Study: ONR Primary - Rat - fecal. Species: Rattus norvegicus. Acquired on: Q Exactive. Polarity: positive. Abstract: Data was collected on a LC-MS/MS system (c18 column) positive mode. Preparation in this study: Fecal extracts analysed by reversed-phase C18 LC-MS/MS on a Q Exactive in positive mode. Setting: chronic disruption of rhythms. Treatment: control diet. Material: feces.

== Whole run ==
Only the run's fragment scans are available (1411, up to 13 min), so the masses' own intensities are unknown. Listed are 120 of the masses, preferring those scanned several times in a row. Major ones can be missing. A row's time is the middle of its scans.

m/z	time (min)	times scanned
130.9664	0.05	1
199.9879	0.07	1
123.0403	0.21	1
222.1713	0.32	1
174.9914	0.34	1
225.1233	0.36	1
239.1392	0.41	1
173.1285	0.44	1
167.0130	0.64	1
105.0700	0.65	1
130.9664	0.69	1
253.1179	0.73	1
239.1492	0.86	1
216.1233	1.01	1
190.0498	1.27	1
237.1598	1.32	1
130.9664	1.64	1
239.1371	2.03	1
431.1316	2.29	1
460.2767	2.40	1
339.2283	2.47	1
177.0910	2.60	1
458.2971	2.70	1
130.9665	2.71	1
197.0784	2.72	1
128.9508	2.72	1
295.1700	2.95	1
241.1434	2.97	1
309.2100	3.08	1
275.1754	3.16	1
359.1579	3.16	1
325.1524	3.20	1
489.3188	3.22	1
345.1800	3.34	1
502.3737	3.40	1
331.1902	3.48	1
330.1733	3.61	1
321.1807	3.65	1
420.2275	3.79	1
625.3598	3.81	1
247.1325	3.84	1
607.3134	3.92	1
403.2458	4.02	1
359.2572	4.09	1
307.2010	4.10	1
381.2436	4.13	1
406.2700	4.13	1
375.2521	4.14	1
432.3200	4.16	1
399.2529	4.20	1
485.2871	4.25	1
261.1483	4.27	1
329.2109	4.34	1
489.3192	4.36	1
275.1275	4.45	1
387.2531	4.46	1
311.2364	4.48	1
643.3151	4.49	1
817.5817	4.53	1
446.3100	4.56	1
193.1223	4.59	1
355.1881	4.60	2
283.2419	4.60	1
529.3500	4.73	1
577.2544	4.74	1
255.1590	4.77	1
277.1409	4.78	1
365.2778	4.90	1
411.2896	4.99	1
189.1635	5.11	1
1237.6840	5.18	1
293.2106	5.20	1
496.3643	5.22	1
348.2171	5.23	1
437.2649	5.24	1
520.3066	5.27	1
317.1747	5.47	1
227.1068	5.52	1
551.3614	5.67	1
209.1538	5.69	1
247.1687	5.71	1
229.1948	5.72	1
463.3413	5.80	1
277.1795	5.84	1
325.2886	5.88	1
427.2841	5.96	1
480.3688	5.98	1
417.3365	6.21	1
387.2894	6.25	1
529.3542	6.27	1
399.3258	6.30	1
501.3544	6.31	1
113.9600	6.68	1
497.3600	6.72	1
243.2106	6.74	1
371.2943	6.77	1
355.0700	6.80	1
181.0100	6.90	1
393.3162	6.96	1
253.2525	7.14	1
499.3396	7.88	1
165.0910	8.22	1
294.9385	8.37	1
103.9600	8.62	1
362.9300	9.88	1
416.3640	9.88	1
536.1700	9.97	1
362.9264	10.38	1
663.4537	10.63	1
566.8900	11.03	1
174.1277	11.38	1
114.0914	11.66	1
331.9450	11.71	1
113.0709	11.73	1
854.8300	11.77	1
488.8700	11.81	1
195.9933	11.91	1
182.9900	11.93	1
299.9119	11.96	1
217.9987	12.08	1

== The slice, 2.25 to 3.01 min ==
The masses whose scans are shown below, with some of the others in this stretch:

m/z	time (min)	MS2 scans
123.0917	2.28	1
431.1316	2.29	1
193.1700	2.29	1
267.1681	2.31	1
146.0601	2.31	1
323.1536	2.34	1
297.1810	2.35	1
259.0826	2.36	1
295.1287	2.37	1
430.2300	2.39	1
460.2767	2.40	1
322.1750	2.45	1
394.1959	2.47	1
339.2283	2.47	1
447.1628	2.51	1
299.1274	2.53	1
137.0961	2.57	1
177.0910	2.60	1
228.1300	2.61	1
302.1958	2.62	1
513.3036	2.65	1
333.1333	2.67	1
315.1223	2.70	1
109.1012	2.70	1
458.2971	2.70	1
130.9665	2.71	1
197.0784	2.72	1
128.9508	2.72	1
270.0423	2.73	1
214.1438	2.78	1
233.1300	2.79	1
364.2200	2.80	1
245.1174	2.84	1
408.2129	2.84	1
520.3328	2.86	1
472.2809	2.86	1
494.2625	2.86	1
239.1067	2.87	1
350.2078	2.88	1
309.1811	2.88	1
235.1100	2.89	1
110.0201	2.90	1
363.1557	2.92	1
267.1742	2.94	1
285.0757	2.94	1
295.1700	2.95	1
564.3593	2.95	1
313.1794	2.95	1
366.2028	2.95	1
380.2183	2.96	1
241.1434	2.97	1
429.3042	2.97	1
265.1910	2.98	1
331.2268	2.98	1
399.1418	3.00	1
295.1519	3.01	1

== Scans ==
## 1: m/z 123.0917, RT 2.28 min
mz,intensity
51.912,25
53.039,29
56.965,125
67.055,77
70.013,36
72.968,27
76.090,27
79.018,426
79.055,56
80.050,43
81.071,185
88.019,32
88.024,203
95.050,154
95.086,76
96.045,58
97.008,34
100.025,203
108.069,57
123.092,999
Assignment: Best ion formula, uncertain: C7H11N2+. This scan alone may not settle the call.

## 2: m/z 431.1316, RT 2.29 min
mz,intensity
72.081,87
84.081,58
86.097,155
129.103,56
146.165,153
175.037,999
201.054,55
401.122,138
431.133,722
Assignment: Precursor loses CH2O to 401.122. Small ions: 146.165 C7H20N3+, 129.103 C6H13N2O+, 86.097 C5H12N+, 84.081 C5H10N+, 72.081 C4H10N+.

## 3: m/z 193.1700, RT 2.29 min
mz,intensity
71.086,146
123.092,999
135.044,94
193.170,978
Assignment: Best ion formula, uncertain: C12H21N2+.
Assigned peaks:
  m/z 193.170 C12H21N2+ (precursor)
  m/z 123.092 C7H11N2+
  m/z 71.086 C5H11+

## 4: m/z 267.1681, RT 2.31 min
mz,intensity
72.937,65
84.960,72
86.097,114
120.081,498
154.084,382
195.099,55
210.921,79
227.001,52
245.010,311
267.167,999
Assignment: [M+Na]+ of C12H24N2O3; a weak lead is Leucylleucine, CC(C)CC(N)C(=O)NC(CC(C)C)C(=O)O or something close to it. Class: Carboxylic acids and derivatives.
Assigned peaks:
  m/z 267.167 C12H24N2NaO3+ (precursor)
  m/z 195.099 C9H16NaO3+
  m/z 154.084 C6H13NNaO2+
  m/z 120.081 C8H10N+
  m/z 86.097 C5H12N+
Chance of each structure for C12H24N2O3 [M+Na]+:
  Leucylleucine, CC(C)CC(N)C(=O)NC(CC(C)C)C(=O)O, p=0.26
  Isoleucylisoleucine, CCC(C)C(N)C(=O)NC(C(=O)O)C(C)CC, p=0.19
  H-Ile-Leu-OH, CCC(C)C(N)C(=O)NC(CC(C)C)C(=O)O, p=0.14
  H-Leu-Ile-OH, CCC(C)C(NC(=O)C(N)CC(C)C)C(=O)O, p=0.05
  something else, p=0.36

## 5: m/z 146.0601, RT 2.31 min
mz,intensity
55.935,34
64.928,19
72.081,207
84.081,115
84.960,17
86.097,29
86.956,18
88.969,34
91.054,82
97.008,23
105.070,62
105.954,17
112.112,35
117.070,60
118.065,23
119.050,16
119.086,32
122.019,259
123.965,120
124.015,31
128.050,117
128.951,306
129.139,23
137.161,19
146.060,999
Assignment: Best ion formula, uncertain: C9H8NO+.

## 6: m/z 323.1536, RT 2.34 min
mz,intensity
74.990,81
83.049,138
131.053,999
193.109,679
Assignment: Candidate ion formulas, none certain: C15H23N4O2S+ 0.75. If right, neutral C15H22N4O2S, [M+H]+. Under C15H23N4O2S+: fragment formulas: 193.109 C9H13N4O+, 131.053 C6H11OS+, 83.049 C5H7O+, 74.990 C2H3OS+.

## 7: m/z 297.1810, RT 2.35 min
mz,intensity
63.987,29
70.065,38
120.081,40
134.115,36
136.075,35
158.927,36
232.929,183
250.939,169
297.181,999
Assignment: Likely inorganic or metal-containing ion. This scan alone may not settle the call.

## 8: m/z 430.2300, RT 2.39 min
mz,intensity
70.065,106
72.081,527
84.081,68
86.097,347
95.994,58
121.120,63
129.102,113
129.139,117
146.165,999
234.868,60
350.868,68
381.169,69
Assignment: Small ions: 146.165 C7H20N3+, 129.139 C7H17N2+, 129.102 C6H13N2O+, 86.097 C5H12N+, 84.081 C5H10N+, 72.081 C4H10N+, 70.065 C4H8N+. Candidate ion formulas, none certain: C18H32N5O7+ 0.10.

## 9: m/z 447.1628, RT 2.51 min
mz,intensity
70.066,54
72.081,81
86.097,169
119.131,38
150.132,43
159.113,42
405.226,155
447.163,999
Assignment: Small ions: 159.113 C7H15N2O2+, 86.097 C5H12N+, 72.081 C4H10N+, 70.066 C4H8N+.

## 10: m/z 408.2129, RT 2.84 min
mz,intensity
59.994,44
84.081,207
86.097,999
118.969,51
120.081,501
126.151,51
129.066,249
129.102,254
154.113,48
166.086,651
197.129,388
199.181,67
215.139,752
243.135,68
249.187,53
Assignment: [M+H]+ of C20H29N3O6; a weak lead is Glu-Ile-Phe, CCC(C)C(NC(=O)C(N)CCC(=O)O)C(=O)NC(Cc1ccccc1)C(=O)O or something close to it. Class: Polypeptides.
Assigned peaks:
  m/z 243.135 C11H19N2O4+
  m/z 215.139 C10H19N2O3+
  m/z 199.181 C11H23N2O+
  m/z 197.129 C10H17N2O2+
  m/z 166.086 C9H12NO2+
  m/z 129.102 C6H13N2O+
  m/z 129.066 C5H9N2O2+
  m/z 120.081 C8H10N+
  m/z 86.097 C5H12N+
  m/z 84.081 C5H10N+

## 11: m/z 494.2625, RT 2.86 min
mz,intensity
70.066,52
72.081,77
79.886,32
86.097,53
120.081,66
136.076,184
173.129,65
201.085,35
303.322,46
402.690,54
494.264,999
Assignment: C26H37N3NaO5+; most likely C26H37N3O5 as [M+Na]+. No structure assigned. Class: Phenols. This ion alone may not settle the call.
Assigned peaks:
  m/z 494.264 C26H37N3NaO5+ (precursor)
  m/z 201.085 C6H14N2NaO4+
  m/z 173.129 C8H17N2O2+
  m/z 136.076 C8H10NO+
  m/z 120.081 C8H10N+
  m/z 86.097 C5H12N+
  m/z 72.081 C4H10N+
  m/z 70.066 C4H8N+

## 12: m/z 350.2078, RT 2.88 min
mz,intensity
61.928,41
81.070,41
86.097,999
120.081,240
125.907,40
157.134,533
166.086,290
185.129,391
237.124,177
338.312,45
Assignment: Likely Ile-Ala-Phe, CCC(C)C(N)C(=O)NC(C)C(=O)NC(Cc1ccccc1)C(=O)O or a close isomer (C18H27N3O4, [M+H]+). Class: Polypeptides.
Assigned peaks:
  m/z 237.124 C12H17N2O3+
  m/z 185.129 C9H17N2O2+
  m/z 166.086 C9H12NO2+
  m/z 157.134 C8H17N2O+
  m/z 120.081 C8H10N+
  m/z 86.097 C5H12N+
  m/z 81.070 C6H9+

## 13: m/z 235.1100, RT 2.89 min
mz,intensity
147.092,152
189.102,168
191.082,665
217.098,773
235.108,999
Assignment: C12H15N2O3+; most likely C12H14N2O3 as [M+H]+. No structure assigned.
Assigned peaks:
  m/z 235.108 C12H15N2O3+ (precursor)
  m/z 217.098 C12H13N2O2+
  m/z 191.082 C10H11N2O2+
  m/z 189.102 C11H13N2O+
  m/z 147.092 C9H11N2+

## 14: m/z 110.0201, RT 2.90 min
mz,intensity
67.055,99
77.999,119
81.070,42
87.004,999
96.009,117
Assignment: Likely inorganic or metal-containing ion. This scan alone may not settle the call.

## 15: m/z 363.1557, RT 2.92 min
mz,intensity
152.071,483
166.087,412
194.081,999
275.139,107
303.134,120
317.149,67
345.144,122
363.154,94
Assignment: Best ion formula, uncertain: C21H24NaO4+. This ion alone may not settle the call. Much of the strong signal is not assigned to this ion.

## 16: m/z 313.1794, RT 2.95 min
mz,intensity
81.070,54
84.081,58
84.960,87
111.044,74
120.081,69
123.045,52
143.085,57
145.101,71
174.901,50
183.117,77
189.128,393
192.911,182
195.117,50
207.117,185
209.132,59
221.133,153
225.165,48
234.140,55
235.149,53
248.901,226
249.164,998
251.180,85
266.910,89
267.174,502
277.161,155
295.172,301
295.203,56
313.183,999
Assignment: Precursor loses CH2O2 to 267.174, CH2O2 + H2O to 249.164. Candidate ion formulas, none certain: C20H25O3+ 0.92. Under C20H25O3+: assigned ions: 267.174 C19H23O+, 251.180 C19H23+, 249.164 C19H21+, 235.149 C18H19+, 225.165 C17H21+, 221.133 C17H17+, 209.132 C16H17+, 207.117 C16H15+, 195.117 C15H15+, 189.128 C13H17O+, 183.117 C14H15+, 145.101 C11H13+, 143.085 C11H11+, 123.045 C7H7O2+, 111.044 C6H7O2+, 81.070 C6H9+.

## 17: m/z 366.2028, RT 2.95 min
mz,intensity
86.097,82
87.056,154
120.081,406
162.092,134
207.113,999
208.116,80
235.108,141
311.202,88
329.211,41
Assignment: C18H28N3O5+; most likely C18H27N3O5 as [M+H]+. No structure assigned. Class: Polypeptides.
Assigned peaks:
  m/z 235.108 C12H15N2O3+
  m/z 207.113 C11H15N2O2+
  m/z 162.092 C10H12NO+
  m/z 120.081 C8H10N+
  m/z 87.056 C3H7N2O+
  m/z 86.097 C5H12N+
Chance of each structure for C18H27N3O5 [M+H]+:
  Ser-Phe-Leu, CC(C)CC(NC(=O)C(Cc1ccccc1)NC(=O)C(N)CO)C(=O)O, p=0.20
  Ser-Phe-Ile, CCC(C)C(NC(=O)C(Cc1ccccc1)NC(=O)C(N)CO)C(=O)O, p=0.14
  something else, p=0.66

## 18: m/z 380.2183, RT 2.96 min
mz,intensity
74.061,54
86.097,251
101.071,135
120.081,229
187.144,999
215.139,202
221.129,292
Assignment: C19H30N3O5+; most likely C19H29N3O5 as [M+H]+. No structure assigned. Class: Polypeptides.
Assigned peaks:
  m/z 221.129 C12H17N2O2+
  m/z 215.139 C10H19N2O3+
  m/z 187.144 C9H19N2O2+
  m/z 120.081 C8H10N+
  m/z 101.071 C4H9N2O+
  m/z 86.097 C5H12N+
  m/z 74.061 C3H8NO+
Chance of each structure for C19H29N3O5 [M+H]+:
  Thr-Phe-Ile, CCC(C)C(NC(=O)C(Cc1ccccc1)NC(=O)C(N)C(C)O)C(=O)O, p=0.16
  Thr-Phe-Leu, CC(C)CC(NC(=O)C(Cc1ccccc1)NC(=O)C(N)C(C)O)C(=O)O, p=0.05
  something else, p=0.79

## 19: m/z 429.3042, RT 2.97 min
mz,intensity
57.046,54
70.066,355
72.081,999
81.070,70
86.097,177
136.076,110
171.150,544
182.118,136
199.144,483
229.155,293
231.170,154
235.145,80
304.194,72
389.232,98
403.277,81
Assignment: Small ions: 171.150 C9H19N2O+, 136.076 C8H10NO+, 86.097 C5H12N+, 81.070 C6H9+, 72.081 C4H10N+, 70.066 C4H8N+.

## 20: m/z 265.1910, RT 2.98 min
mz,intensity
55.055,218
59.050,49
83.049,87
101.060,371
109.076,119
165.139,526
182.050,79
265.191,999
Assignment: Best ion formula, uncertain: C15H25N2O2+.
Assigned peaks:
  m/z 265.191 C15H25N2O2+ (precursor)
  m/z 165.139 C10H17N2+
  m/z 109.076 C6H9N2+
  m/z 101.060 C5H9O2+
  m/z 83.049 C5H7O+
  m/z 59.050 C3H7O+
  m/z 55.055 C4H7+

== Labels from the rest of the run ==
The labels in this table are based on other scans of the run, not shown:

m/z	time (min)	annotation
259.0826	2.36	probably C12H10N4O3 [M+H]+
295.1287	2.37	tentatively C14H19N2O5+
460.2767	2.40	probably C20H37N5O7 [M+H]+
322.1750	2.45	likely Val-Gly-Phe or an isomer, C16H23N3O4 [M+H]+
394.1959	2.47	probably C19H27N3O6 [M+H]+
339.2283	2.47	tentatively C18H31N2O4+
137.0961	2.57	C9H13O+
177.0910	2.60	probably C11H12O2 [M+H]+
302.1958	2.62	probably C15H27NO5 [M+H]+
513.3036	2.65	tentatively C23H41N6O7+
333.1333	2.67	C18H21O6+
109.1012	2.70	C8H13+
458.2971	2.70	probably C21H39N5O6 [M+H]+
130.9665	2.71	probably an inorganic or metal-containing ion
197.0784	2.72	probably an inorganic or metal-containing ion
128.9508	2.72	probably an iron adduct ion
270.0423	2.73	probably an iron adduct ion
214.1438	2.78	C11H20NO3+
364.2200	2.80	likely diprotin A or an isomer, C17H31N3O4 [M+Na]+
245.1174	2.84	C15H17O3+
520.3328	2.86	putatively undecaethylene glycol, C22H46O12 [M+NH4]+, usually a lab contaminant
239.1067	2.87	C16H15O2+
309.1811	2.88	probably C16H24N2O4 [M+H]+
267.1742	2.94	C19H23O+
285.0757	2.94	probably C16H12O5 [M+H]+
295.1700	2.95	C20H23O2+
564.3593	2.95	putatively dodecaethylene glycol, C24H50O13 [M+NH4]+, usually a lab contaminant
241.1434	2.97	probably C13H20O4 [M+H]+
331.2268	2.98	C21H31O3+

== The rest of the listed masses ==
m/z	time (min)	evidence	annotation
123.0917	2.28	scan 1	tentatively C7H11N2+
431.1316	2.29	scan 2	not assigned
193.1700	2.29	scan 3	tentatively C12H21N2+
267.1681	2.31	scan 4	tentatively Leucylleucine or an isomer, C12H24N2O3 [M+Na]+
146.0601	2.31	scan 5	tentatively C9H8NO+
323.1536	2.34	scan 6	not assigned
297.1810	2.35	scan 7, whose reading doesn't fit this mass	not assigned
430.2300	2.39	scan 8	not assigned
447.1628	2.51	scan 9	not assigned
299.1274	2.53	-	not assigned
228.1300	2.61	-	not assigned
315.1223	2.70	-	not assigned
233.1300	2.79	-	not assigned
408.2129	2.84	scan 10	tentatively Glu-Ile-Phe or an isomer, C20H29N3O6 [M+H]+
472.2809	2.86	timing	probably [M+H]+ of the molecule that gives 494.2625 (C26H37N3O5)
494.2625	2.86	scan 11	probably C26H37N3O5 [M+Na]+
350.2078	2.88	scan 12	likely Ile-Ala-Phe or an isomer, C18H27N3O4 [M+H]+
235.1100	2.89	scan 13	probably C12H14N2O3 [M+H]+
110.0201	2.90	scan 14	probably an inorganic or metal-containing ion
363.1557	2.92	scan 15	tentatively C21H24NaO4+ (the spectrum may be mixed)
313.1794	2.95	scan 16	not assigned
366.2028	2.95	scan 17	probably C18H27N3O5 [M+H]+
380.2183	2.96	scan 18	probably C19H29N3O5 [M+H]+
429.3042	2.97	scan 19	not assigned
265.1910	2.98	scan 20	tentatively C15H25N2O2+
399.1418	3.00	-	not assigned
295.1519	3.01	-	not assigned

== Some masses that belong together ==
- At 2.86 min, 2 masses probably come from one molecule, C26H37N3O5: 494.2625 [M+Na]+ and 472.2809 [M+H]+.